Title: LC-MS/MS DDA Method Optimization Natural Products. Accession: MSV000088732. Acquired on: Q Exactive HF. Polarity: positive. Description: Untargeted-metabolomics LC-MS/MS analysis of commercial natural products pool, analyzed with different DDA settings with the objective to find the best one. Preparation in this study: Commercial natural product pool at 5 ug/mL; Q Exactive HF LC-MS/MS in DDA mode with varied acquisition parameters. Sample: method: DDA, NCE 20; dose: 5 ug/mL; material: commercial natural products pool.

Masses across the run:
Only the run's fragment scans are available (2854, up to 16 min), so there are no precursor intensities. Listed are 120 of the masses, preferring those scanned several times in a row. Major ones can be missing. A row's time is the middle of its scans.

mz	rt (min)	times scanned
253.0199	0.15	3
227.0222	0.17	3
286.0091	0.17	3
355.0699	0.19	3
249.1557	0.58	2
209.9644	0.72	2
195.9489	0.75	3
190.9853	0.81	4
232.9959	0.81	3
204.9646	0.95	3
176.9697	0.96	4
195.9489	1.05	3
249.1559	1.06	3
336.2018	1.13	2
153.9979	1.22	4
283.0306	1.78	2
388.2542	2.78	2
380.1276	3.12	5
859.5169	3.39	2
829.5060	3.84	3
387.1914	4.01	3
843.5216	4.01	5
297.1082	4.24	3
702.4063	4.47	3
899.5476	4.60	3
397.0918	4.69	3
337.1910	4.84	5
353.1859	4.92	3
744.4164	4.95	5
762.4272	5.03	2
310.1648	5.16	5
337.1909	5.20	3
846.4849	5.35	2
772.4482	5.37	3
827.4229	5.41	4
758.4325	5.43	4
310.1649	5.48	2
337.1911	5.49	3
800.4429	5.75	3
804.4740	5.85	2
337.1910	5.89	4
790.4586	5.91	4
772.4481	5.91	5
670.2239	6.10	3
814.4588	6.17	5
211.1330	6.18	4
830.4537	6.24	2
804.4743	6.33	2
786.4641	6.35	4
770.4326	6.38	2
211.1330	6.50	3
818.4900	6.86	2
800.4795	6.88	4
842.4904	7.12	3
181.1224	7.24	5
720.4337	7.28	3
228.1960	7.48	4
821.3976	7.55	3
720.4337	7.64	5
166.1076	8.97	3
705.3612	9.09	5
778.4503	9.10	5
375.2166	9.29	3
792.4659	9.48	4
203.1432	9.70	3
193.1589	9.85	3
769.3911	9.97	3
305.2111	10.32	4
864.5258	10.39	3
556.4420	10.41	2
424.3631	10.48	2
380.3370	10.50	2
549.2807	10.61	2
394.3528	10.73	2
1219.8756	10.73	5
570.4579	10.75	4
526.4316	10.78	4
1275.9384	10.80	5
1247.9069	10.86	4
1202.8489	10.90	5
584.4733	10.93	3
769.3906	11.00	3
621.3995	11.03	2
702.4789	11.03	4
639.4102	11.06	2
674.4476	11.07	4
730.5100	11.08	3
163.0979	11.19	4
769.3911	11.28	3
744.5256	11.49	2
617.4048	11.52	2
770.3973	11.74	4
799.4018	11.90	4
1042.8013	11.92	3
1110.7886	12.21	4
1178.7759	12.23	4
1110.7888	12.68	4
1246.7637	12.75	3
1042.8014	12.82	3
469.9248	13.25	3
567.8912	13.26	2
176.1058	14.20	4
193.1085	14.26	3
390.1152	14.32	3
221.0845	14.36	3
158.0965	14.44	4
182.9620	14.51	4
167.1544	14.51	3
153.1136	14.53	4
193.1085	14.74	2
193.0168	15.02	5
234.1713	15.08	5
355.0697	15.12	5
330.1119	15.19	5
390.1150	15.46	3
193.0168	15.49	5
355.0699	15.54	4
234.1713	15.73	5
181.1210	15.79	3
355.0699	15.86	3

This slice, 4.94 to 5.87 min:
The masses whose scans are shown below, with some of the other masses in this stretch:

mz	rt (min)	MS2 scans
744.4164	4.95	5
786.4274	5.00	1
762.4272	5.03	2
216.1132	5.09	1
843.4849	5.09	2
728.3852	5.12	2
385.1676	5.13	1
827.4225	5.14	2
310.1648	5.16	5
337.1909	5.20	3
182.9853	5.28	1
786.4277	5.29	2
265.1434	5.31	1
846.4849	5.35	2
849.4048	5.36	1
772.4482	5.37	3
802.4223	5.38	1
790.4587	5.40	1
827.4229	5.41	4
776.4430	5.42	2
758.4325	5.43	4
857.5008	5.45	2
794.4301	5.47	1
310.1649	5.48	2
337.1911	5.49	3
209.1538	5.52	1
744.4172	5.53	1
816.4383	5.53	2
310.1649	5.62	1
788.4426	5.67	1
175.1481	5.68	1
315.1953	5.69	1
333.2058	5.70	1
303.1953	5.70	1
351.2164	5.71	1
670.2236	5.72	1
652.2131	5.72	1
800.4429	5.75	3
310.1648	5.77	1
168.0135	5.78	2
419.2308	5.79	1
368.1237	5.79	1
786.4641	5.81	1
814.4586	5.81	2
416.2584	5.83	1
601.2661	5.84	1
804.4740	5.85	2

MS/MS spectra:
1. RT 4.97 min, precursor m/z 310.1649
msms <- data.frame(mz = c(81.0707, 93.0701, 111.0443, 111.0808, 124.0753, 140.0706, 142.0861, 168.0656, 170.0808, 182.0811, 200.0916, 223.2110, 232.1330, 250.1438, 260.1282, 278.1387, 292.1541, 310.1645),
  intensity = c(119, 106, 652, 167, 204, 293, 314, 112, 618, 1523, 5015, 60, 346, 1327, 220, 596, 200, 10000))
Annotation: Composition C16H24NO5+; not identified further. Likely class: Carboxylic acids and derivatives.
Fragment ions:
  m/z 310.1645 C16H24NO5+ precursor
  m/z 278.1387 C15H20NO4+ (loss of CH4O)
  m/z 260.1282 C15H18NO3+
  m/z 250.1438 C14H20NO3+ (loss of C2H4O2)
  m/z 232.1330 C14H18NO2+ (loss of C2H6O3)
  m/z 200.0916 C9H14NO4+ (loss of C7H10O)
  m/z 182.0811 C9H12NO3+ (loss of C7H12O2)
  m/z 170.0808 C8H12NO3+ (loss of C8H12O2)
  m/z 142.0861 C7H12NO2+ (loss of C9H12O3)
  m/z 140.0706 C7H10NO2+ (loss of C9H14O3)
  m/z 124.0753 C7H10NO+ (loss of C9H14O4)
  m/z 111.0443 C6H7O2+ (loss of C10H17NO3)

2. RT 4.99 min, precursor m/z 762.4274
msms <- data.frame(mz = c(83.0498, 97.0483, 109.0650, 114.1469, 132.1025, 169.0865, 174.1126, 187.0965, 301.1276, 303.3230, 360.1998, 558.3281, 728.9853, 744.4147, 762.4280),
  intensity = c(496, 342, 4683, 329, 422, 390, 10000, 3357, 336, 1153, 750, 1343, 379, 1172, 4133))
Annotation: Ion C37H64NO15+, likely [M+H]+ of C37H63NO15; structure open.
Fragment ions:
  m/z 762.4280 C37H64NO15+ precursor
  m/z 558.3281 C28H48NO10+
  m/z 187.0965 C9H15O4+
  m/z 174.1126 C8H16NO3+
  m/z 132.1025 C6H14NO2+
  m/z 109.0650 C7H9O+
  m/z 83.0498 C5H7O+

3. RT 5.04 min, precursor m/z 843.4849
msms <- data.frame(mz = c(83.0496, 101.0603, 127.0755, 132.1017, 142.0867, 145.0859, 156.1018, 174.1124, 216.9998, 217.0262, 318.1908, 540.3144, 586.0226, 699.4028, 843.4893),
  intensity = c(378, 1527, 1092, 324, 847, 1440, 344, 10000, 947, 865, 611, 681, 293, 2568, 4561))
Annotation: Ion C42H71N2O15+, likely [M+H]+ of C42H70N2O15; structure open. Likely class: Organooxygen compounds.
Candidates for C42H70N2O15 [M+H]+, with the chance of each:
  COC1C(O)CC(=O)OC(C)CC=CC=CC(OC2CCC(NC=O)C(C)O2)C(C)CC(CC=O)C1OC1OC(C)C(OC2CC(C)(O)C(O)C(C)O2)C(N(C)C)C1O (in silico): 0.10
  not listed: 0.90
Fragment ions:
  m/z 843.4893 C42H71N2O15+ precursor
  m/z 318.1908 C15H28NO6+
  m/z 174.1124 C8H16NO3+
  m/z 145.0859 C7H13O3+
  m/z 142.0867 C7H12NO2+
  m/z 127.0755 C7H11O2+
  m/z 101.0603 C5H9O2+

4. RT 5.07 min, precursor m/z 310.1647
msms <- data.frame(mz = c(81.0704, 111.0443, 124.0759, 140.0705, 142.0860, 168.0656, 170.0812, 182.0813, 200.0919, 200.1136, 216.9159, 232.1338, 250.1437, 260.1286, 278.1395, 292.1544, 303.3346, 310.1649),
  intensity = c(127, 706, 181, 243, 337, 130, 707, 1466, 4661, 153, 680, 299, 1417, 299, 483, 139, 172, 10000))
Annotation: Composition C16H24NO5+; not identified further. Likely class: Carboxylic acids and derivatives.
Fragment ions:
  m/z 310.1649 C16H24NO5+ precursor
  m/z 278.1395 C15H20NO4+ (loss of CH4O)
  m/z 260.1286 C15H18NO3+
  m/z 250.1437 C14H20NO3+ (loss of C2H4O2)
  m/z 232.1338 C14H18NO2+ (loss of C2H6O3)
  m/z 200.0919 C9H14NO4+ (loss of C7H10O)
  m/z 182.0813 C9H12NO3+ (loss of C7H12O2)
  m/z 170.0812 C8H12NO3+ (loss of C8H12O2)
  m/z 142.0860 C7H12NO2+ (loss of C9H12O3)
  m/z 140.0705 C7H10NO2+ (loss of C9H14O3)
  m/z 111.0443 C6H7O2+ (loss of C10H17NO3)

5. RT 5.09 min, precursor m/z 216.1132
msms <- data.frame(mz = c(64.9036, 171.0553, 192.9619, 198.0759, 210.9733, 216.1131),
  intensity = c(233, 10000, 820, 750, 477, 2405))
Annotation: Ion C12H14N3O+, likely [M+H]+ of C12H13N3O; structure open.
Fragment ions:
  m/z 216.1131 C12H14N3O+ precursor
  m/z 171.0553 C10H7N2O+ (loss of C2H7N)

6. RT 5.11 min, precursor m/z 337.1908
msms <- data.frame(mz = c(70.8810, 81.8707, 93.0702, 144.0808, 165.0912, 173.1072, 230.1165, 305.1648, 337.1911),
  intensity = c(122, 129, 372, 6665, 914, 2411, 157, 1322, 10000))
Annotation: Composition C21H25N2O2+; not identified further. Likely class: Ibogan-type alkaloids.
Fragment ions:
  m/z 337.1911 C21H25N2O2+ precursor
  m/z 305.1648 C20H21N2O+ (loss of CH4O)
  m/z 173.1072 C11H13N2+ (loss of C10H12O2)
  m/z 165.0912 C10H13O2+ (loss of C11H12N2)
  m/z 144.0808 C10H10N+ (loss of C11H15NO2)
  m/z 93.0702 C7H9+

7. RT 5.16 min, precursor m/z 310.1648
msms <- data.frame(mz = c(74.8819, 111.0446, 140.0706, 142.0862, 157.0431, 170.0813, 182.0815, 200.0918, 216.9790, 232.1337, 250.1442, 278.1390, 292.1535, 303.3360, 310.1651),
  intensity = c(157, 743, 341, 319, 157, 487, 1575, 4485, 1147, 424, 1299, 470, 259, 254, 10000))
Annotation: Composition C16H24NO5+; not identified further. Likely class: Carboxylic acids and derivatives.
Fragment ions:
  m/z 310.1651 C16H24NO5+ precursor
  m/z 292.1535 C16H22NO4+ (loss of H2O)
  m/z 278.1390 C15H20NO4+ (loss of CH4O)
  m/z 250.1442 C14H20NO3+ (loss of C2H4O2)
  m/z 232.1337 C14H18NO2+ (loss of C2H6O3)
  m/z 200.0918 C9H14NO4+ (loss of C7H10O)
  m/z 182.0815 C9H12NO3+ (loss of C7H12O2)
  m/z 170.0813 C8H12NO3+ (loss of C8H12O2)
  m/z 142.0862 C7H12NO2+ (loss of C9H12O3)
  m/z 140.0706 C7H10NO2+ (loss of C9H14O3)
  m/z 111.0446 C6H7O2+ (loss of C10H17NO3)

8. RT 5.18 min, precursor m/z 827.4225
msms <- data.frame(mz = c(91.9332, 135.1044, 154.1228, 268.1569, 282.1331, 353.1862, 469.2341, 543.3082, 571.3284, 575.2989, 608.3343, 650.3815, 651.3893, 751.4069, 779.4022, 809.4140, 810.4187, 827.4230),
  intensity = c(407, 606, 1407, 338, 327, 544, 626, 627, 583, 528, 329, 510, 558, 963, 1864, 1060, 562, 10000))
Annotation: Ion C46H59N4O10+, likely [M+H]+ of C46H58N4O10; structure open.
Candidates for C46H58N4O10 [M+H]+, with the chance of each:
  CCC1(O)CC2CC(C(=O)OC)(c3cc4c(cc3OC)N(C)C3C(O)(C(=O)OC)C(OC(C)=O)C5(CC)C=CCN6CCC43C65)c3[nH]c4ccccc4c3CC[N+]([O-])(C2)C1: 0.43
  not listed: 0.57
Fragment ions:
  m/z 827.4230 C46H59N4O10+ precursor
  m/z 810.4187 C46H58N4O9+•
  m/z 809.4140 C46H57N4O9+ (loss of H2O)
  m/z 779.4022 C45H55N4O8+ (loss of CH4O2)
  m/z 751.4069 C44H55N4O7+ (loss of C2H4O3)
  m/z 650.3815 C37H52N3O7+ (loss of C9H7NO3)
  m/z 608.3343 C34H46N3O7+
  m/z 575.2989 C33H41N3O6+•
  m/z 543.3082 C30H43N2O7+
  m/z 469.2341 C26H33N2O6+
  m/z 353.1862 C21H25N2O3+
  m/z 282.1331 C14H20NO5+
  m/z 268.1569 C17H20N2O+•
  m/z 154.1228 C9H16NO+
  m/z 135.1044 C9H13N+•

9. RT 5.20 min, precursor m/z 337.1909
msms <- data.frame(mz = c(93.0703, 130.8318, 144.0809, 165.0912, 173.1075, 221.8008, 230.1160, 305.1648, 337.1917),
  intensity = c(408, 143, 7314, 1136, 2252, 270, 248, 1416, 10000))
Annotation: Composition C21H25N2O2+; not identified further. Likely class: Ibogan-type alkaloids.
Fragment ions:
  m/z 337.1917 C21H25N2O2+ precursor
  m/z 305.1648 C20H21N2O+ (loss of CH4O)
  m/z 173.1075 C11H13N2+ (loss of C10H12O2)
  m/z 165.0912 C10H13O2+ (loss of C11H12N2)
  m/z 144.0809 C10H10N+ (loss of C11H15NO2)
  m/z 93.0703 C7H9+

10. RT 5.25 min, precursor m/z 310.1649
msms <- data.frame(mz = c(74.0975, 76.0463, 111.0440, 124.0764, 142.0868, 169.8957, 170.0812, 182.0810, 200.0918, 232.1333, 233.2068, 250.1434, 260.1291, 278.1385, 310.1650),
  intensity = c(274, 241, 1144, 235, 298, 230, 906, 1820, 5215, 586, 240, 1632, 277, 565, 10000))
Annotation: Composition C16H24NO5+; not identified further. Likely class: Carboxylic acids and derivatives.
Fragment ions:
  m/z 310.1650 C16H24NO5+ precursor
  m/z 278.1385 C15H20NO4+ (loss of CH4O)
  m/z 260.1291 C15H18NO3+
  m/z 250.1434 C14H20NO3+ (loss of C2H4O2)
  m/z 232.1333 C14H18NO2+ (loss of C2H6O3)
  m/z 200.0918 C9H14NO4+ (loss of C7H10O)
  m/z 182.0810 C9H12NO3+ (loss of C7H12O2)
  m/z 170.0812 C8H12NO3+ (loss of C8H12O2)
  m/z 142.0868 C7H12NO2+ (loss of C9H12O3)
  m/z 124.0764 C7H10NO+ (loss of C9H14O4)
  m/z 111.0440 C6H7O2+ (loss of C10H17NO3)

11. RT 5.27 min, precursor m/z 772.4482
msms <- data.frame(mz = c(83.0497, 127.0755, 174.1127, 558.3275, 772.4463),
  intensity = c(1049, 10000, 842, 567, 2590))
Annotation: Composition C39H66NO14+; not identified further.
Fragment ions:
  m/z 772.4463 C39H66NO14+ precursor
  m/z 558.3275 C28H48NO10+
  m/z 174.1127 C8H16NO3+
  m/z 127.0755 C7H11O2+
  m/z 83.0497 C5H7O+

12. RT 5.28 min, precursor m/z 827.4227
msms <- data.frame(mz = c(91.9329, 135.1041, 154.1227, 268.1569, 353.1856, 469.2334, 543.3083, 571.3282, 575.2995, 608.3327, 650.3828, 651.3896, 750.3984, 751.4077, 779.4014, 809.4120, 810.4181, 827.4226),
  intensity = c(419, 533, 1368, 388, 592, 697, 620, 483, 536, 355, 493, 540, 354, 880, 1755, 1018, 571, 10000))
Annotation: Ion C46H59N4O10+, likely [M+H]+ of C46H58N4O10; structure open.
Candidates for C46H58N4O10 [M+H]+, with the chance of each:
  CCC1(O)CC2CC(C(=O)OC)(c3cc4c(cc3OC)N(C)C3C(O)(C(=O)OC)C(OC(C)=O)C5(CC)C=CCN6CCC43C65)c3[nH]c4ccccc4c3CC[N+]([O-])(C2)C1: 0.43
  not listed: 0.57
Fragment ions:
  m/z 827.4226 C46H59N4O10+ precursor
  m/z 810.4181 C46H58N4O9+•
  m/z 809.4120 C46H57N4O9+ (loss of H2O)
  m/z 779.4014 C45H55N4O8+ (loss of CH4O2)
  m/z 751.4077 C44H55N4O7+ (loss of C2H4O3)
  m/z 608.3327 C34H46N3O7+
  m/z 543.3083 C30H43N2O7+
  m/z 469.2334 C26H33N2O6+
  m/z 353.1856 C21H25N2O3+
  m/z 268.1569 C17H20N2O+•
  m/z 154.1227 C9H16NO+
  m/z 135.1041 C9H13N+•

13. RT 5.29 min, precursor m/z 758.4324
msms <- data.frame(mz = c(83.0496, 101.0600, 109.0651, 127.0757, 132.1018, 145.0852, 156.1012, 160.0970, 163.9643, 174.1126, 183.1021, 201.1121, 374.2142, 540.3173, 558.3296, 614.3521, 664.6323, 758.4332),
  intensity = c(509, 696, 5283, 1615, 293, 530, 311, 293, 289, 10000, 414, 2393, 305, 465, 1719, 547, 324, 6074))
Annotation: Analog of Turimycin H-5 (COC1C(O)CC(=O)OC(C)CC=CC=CC(O)C(C)CC(CC=O)C1OC1OC(C)C(OC2CC(C)(O)C(OC(=O)CC(C)C)C(C)O2)C(N(C)C)C1O); mass difference -28.0313, -C2H4. (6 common, 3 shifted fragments) Likely C38H63NO14, observed as [M+H]+. Treat the relationship as a lead only.
Fragment ions:
  m/z 758.4332 C38H64NO14+ precursor
  m/z 540.3173 C28H46NO9+
  m/z 201.1121 C10H17O4+
  m/z 183.1021 C10H15O3+
  m/z 174.1126 C8H16NO3+
  m/z 156.1012 C8H14NO2+
  m/z 109.0651 C7H9O+
  m/z 83.0496 C5H7O+

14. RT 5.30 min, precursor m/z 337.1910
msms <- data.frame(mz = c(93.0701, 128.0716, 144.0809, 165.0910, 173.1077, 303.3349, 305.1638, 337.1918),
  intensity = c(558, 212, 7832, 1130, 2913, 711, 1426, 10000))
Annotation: Composition C21H25N2O2+; not identified further. Likely class: Ibogan-type alkaloids.
Fragment ions:
  m/z 337.1918 C21H25N2O2+ precursor
  m/z 173.1077 C11H13N2+ (loss of C10H12O2)
  m/z 165.0910 C10H13O2+ (loss of C11H12N2)
  m/z 144.0809 C10H10N+ (loss of C11H15NO2)
  m/z 93.0701 C7H9+

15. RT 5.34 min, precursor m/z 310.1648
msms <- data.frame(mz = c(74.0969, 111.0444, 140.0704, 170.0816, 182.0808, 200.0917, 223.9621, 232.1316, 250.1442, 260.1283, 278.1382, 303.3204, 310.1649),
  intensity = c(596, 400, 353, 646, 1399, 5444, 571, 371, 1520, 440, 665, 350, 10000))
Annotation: Composition C16H24NO5+; not identified further. Likely class: Carboxylic acids and derivatives.
Fragment ions:
  m/z 310.1649 C16H24NO5+ precursor
  m/z 278.1382 C15H20NO4+ (loss of CH4O)
  m/z 260.1283 C15H18NO3+
  m/z 250.1442 C14H20NO3+ (loss of C2H4O2)
  m/z 200.0917 C9H14NO4+ (loss of C7H10O)
  m/z 182.0808 C9H12NO3+ (loss of C7H12O2)
  m/z 170.0816 C8H12NO3+ (loss of C8H12O2)
  m/z 140.0704 C7H10NO2+ (loss of C9H14O3)
  m/z 111.0444 C6H7O2+ (loss of C10H17NO3)
  m/z 74.0969 C4H12N+

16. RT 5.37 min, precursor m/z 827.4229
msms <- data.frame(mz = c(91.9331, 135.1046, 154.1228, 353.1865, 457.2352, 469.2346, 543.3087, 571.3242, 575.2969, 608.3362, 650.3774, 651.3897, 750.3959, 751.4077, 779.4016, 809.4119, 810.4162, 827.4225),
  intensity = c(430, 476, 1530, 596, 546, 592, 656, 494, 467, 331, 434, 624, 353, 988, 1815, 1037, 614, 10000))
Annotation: Ion C46H59N4O10+, likely [M+H]+ of C46H58N4O10; structure open.
Candidates for C46H58N4O10 [M+H]+, with the chance of each:
  CCC1(O)CC2CC(C(=O)OC)(c3cc4c(cc3OC)N(C)C3C(O)(C(=O)OC)C(OC(C)=O)C5(CC)C=CCN6CCC43C65)c3[nH]c4ccccc4c3CC[N+]([O-])(C2)C1: 0.43
  not listed: 0.57
Fragment ions:
  m/z 827.4225 C46H59N4O10+ precursor
  m/z 809.4119 C46H57N4O9+ (loss of H2O)
  m/z 779.4016 C45H55N4O8+ (loss of CH4O2)
  m/z 751.4077 C44H55N4O7+ (loss of C2H4O3)
  m/z 750.3959 C41H56N3O10+ (loss of C5H3N)
  m/z 575.2969 C30H43N2O9+
  m/z 571.3242 C28H47N2O10+
  m/z 543.3087 C33H41N3O4+•
  m/z 469.2346 C26H33N2O6+
  m/z 457.2352 C28H31N3O3+•
  m/z 353.1865 C21H25N2O3+
  m/z 154.1228 C9H16NO+
  m/z 135.1046 C9H13N+•

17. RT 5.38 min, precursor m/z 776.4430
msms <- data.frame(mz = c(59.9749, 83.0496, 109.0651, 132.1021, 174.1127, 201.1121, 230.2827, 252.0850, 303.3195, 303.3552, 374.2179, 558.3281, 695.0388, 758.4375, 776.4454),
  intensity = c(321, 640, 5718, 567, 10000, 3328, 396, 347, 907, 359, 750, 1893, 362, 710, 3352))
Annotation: Ion C38H66NO15+, likely [M+H]+ of C38H65NO15; structure open.
Fragment ions:
  m/z 776.4454 C38H66NO15+ precursor
  m/z 558.3281 C28H48NO10+
  m/z 374.2179 C18H32NO7+
  m/z 201.1121 C10H17O4+
  m/z 174.1127 C8H16NO3+
  m/z 132.1021 C6H14NO2+
  m/z 109.0651 C7H9O+
  m/z 83.0496 C5H7O+

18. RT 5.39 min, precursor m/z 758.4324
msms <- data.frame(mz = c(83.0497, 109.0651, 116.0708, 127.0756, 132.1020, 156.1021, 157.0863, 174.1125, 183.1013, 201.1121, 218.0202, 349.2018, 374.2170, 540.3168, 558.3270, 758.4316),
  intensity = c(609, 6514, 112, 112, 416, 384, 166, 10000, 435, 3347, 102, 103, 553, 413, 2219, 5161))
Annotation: Elutes with scan 17, and together they fit one molecule, C38H65NO15, as [M+H]+ there and [M+H-H2O]+ here. The ion is then C38H64NO14+.
Fragment ions:
  m/z 758.4316 C38H64NO14+ precursor
  m/z 558.3270 C28H48NO10+
  m/z 540.3168 C28H46NO9+
  m/z 201.1121 C10H17O4+
  m/z 183.1013 C10H15O3+
  m/z 174.1125 C8H16NO3+
  m/z 156.1021 C8H14NO2+
  m/z 116.0708 C5H10NO2+
  m/z 109.0651 C7H9O+
  m/z 83.0497 C5H7O+

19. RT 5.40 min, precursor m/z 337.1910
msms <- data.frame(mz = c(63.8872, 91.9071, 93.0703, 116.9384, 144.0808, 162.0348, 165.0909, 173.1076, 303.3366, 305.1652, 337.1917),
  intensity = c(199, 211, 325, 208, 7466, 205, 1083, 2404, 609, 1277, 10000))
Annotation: Composition C21H25N2O2+; not identified further. Likely class: Ibogan-type alkaloids.
Fragment ions:
  m/z 337.1917 C21H25N2O2+ precursor
  m/z 305.1652 C20H21N2O+ (loss of CH4O)
  m/z 173.1076 C11H13N2+ (loss of C10H12O2)
  m/z 165.0909 C10H13O2+ (loss of C11H12N2)
  m/z 144.0808 C10H10N+ (loss of C11H15NO2)
  m/z 93.0703 C7H9+

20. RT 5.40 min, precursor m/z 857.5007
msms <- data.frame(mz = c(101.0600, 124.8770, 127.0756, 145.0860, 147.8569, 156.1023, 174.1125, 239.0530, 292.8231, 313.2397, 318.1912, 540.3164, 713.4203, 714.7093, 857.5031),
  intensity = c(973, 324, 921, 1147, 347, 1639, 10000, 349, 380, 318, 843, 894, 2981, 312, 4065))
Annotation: Ion C43H73N2O15+, likely [M+H]+ of C43H72N2O15; structure open. Likely class: Organooxygen compounds.
Fragment ions:
  m/z 857.5031 C43H73N2O15+ precursor
  m/z 540.3164 C28H46NO9+
  m/z 318.1912 C15H28NO6+
  m/z 174.1125 C8H16NO3+
  m/z 156.1023 C8H14NO2+
  m/z 145.0860 C7H13O3+
  m/z 127.0756 C7H11O2+
  m/z 101.0600 C5H9O2+

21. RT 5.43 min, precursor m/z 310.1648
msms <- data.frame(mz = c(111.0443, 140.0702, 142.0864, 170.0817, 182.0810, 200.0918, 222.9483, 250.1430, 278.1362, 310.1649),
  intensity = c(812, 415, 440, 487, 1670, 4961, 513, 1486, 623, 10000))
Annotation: Composition C16H24NO5+; not identified further. Likely class: Carboxylic acids and derivatives.
Fragment ions:
  m/z 310.1649 C16H24NO5+ precursor
  m/z 250.1430 C14H20NO3+ (loss of C2H4O2)
  m/z 200.0918 C9H14NO4+ (loss of C7H10O)
  m/z 182.0810 C9H12NO3+ (loss of C7H12O2)
  m/z 170.0817 C8H12NO3+ (loss of C8H12O2)
  m/z 142.0864 C7H12NO2+ (loss of C9H12O3)
  m/z 140.0702 C7H10NO2+ (loss of C9H14O3)
  m/z 111.0443 C6H7O2+ (loss of C10H17NO3)

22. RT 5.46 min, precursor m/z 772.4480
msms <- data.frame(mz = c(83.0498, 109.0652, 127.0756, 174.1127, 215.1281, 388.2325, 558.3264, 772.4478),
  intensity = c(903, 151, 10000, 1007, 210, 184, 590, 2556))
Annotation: Ion C39H66NO14+, likely [M+H]+ of C39H65NO14; structure open.
Candidates for C39H65NO14 [M+H]+, with the chance of each:
  Leucomycin A5, CCCC(=O)OC1C(C)OC(OC2C(C)OC(OC3C(CC=O)CC(C)C(O)C=CC=CCC(C)OC(=O)CC(O)C3OC)C(O)C2N(C)C)CC1(C)O: 0.27
  CCCC(=O)OC1(C)CC(OC2C(C)OC(OC3C(CC=O)CC(C)C(O)C=CC=CCC(C)OC(=O)CC(O)C3OC)C(O)C2N(C)C)OC(C)C1O: 0.12
  CCC(=O)OC1CC(=O)OC(C)CC=CC=CC(O)C(C)CC(CC=O)C(OC2OC(C)C(OC3CC(C)(OC)C(O)C(C)O3)C(N(C)C)C2O)C1OC: 0.04
  not listed: 0.57
Fragment ions:
  m/z 772.4478 C39H66NO14+ precursor
  m/z 558.3264 C28H48NO10+
  m/z 174.1127 C8H16NO3+
  m/z 127.0756 C7H11O2+
  m/z 83.0498 C5H7O+

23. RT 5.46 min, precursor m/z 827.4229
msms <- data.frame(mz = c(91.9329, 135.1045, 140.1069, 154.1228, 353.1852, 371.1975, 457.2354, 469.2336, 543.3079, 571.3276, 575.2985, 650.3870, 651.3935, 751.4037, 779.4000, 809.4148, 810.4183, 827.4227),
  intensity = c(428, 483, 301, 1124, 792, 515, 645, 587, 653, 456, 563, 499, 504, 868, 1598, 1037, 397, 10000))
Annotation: Ion C46H59N4O10+, likely [M+H]+ of C46H58N4O10; structure open.
Candidates for C46H58N4O10 [M+H]+, with the chance of each:
  CCC1(O)CC2CC(C(=O)OC)(c3cc4c(cc3OC)N(C)C3C(O)(C(=O)OC)C(OC(C)=O)C5(CC)C=CCN6CCC43C65)c3[nH]c4ccccc4c3CC[N+]([O-])(C2)C1: 0.43
  not listed: 0.57
Fragment ions:
  m/z 827.4227 C46H59N4O10+ precursor
  m/z 809.4148 C46H57N4O9+ (loss of H2O)
  m/z 779.4000 C45H55N4O8+ (loss of CH4O2)
  m/z 651.3935 C45H51N2O2+
  m/z 575.2985 C33H41N3O6+•
  m/z 543.3079 C30H43N2O7+
  m/z 469.2336 C26H33N2O6+
  m/z 457.2354 C28H31N3O3+•
  m/z 371.1975 C21H27N2O4+
  m/z 353.1852 C21H25N2O3+
  m/z 154.1228 C9H16NO+
  m/z 140.1069 C8H14NO+
  m/z 135.1045 C9H13N+•

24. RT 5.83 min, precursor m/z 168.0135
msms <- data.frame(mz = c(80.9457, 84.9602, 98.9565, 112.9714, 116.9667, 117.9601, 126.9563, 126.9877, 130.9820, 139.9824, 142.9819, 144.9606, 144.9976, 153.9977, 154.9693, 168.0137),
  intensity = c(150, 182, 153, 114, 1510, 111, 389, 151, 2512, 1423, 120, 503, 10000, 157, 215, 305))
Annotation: Reads as inorganic or metal-containing ion.

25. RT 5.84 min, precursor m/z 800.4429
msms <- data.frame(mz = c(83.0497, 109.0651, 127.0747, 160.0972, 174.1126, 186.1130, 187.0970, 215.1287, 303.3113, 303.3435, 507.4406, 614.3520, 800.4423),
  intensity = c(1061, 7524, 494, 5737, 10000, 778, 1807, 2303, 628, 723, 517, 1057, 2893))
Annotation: [M+H]+ of C40H65NO15; a weak lead is CCC(=O)OC1CC(=O)OC(C)CC=CC=CC(O)C(C)CC(CC=O)C(OC2OC(C)C(OC3CC(C)(O)C(OC(C)=O)C(C)O3)C(N(C)C)C2O)C1OC or something close to it. Likely class: Carboxylic acids and derivatives.
Fragment ions:
  m/z 800.4423 C40H66NO15+ precursor
  m/z 507.4406 C32H59O4+
  m/z 215.1287 C11H19O4+
  m/z 187.0970 C9H15O4+
  m/z 186.1130 C9H16NO3+
  m/z 174.1126 C8H16NO3+
  m/z 160.0972 C7H14NO3+
  m/z 127.0747 C7H11O2+
  m/z 109.0651 C7H9O+
  m/z 83.0497 C5H7O+

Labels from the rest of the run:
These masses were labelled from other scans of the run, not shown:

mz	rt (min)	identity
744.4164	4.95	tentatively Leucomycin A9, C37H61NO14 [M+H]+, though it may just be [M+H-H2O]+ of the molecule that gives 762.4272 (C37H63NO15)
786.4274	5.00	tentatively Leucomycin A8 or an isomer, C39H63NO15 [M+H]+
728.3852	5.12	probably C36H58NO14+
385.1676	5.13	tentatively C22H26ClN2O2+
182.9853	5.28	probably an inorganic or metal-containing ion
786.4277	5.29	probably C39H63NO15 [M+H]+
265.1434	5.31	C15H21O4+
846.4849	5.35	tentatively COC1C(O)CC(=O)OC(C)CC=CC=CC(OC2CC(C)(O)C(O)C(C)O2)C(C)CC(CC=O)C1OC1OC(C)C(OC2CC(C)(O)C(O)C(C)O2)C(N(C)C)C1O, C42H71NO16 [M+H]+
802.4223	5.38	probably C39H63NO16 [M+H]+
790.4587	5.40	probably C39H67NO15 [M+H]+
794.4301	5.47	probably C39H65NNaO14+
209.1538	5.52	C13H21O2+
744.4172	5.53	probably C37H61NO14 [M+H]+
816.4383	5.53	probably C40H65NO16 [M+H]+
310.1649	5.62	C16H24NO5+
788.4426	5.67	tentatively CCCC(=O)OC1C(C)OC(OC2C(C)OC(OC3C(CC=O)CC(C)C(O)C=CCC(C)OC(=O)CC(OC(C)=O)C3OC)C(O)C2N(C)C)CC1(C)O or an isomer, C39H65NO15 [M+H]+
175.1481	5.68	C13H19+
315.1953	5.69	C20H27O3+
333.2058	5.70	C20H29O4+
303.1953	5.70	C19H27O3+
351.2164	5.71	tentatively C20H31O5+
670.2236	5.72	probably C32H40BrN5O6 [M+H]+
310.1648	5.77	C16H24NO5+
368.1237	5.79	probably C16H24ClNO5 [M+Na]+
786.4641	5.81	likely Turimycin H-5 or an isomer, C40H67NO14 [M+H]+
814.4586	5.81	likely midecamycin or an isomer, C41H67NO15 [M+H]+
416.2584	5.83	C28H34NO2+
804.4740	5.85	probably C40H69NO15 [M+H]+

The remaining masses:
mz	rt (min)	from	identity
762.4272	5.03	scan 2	probably C37H63NO15 [M+H]+
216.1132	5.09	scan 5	probably C12H13N3O [M+H]+
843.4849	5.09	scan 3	probably C42H70N2O15 [M+H]+
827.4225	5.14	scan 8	probably C46H58N4O10 [M+H]+
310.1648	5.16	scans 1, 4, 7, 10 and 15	C16H24NO5+
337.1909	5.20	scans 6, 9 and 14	C21H25N2O2+
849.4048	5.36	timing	probably [M+Na]+ of the molecule that gives 827.4229 (C46H58N4O10)
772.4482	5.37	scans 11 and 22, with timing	probably [M+H-H2O]+ of the molecule that gives 790.4587 (C39H67NO15)
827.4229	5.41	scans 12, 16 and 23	probably C46H58N4O10 [M+H]+
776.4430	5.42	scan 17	probably C38H65NO15 [M+H]+
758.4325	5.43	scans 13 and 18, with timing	probably [M+H-H2O]+ of the molecule that gives 776.4430 (C38H65NO15)
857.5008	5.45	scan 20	probably C43H72N2O15 [M+H]+
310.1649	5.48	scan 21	C16H24NO5+
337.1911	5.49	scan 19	C21H25N2O2+
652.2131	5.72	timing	probably [M+H-H2O]+ of the molecule that gives 670.2236 (C32H40BrN5O6)
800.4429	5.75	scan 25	tentatively CCC(=O)OC1CC(=O)OC(C)CC=CC=CC(O)C(C)CC(CC=O)C(OC2OC(C)C(OC3CC(C)(O)C(OC(C)=O)C(C)O3)C(N(C)C)C2O)C1OC or an isomer, C40H65NO15 [M+H]+
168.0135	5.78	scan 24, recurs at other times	probably an inorganic or metal-containing ion (perhaps background, or a peak's tail)
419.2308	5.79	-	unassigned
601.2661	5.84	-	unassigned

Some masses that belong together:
- At 5.40 min, 2 masses probably come from one molecule, C39H67NO15: 790.4587 [M+H]+ and 772.4482 [M+H-H2O]+.
- At 5.41 min, 2 masses probably come from one molecule, C46H58N4O10: 827.4229 [M+H]+ and 849.4048 [M+Na]+.
- At 5.42 min, 2 masses probably come from one molecule, C38H65NO15: 776.4430 [M+H]+ and 758.4325 [M+H-H2O]+.
- At 5.72 min, 2 masses probably come from one molecule, C32H40BrN5O6: 670.2236 [M+H]+ and 652.2131 [M+H-H2O]+.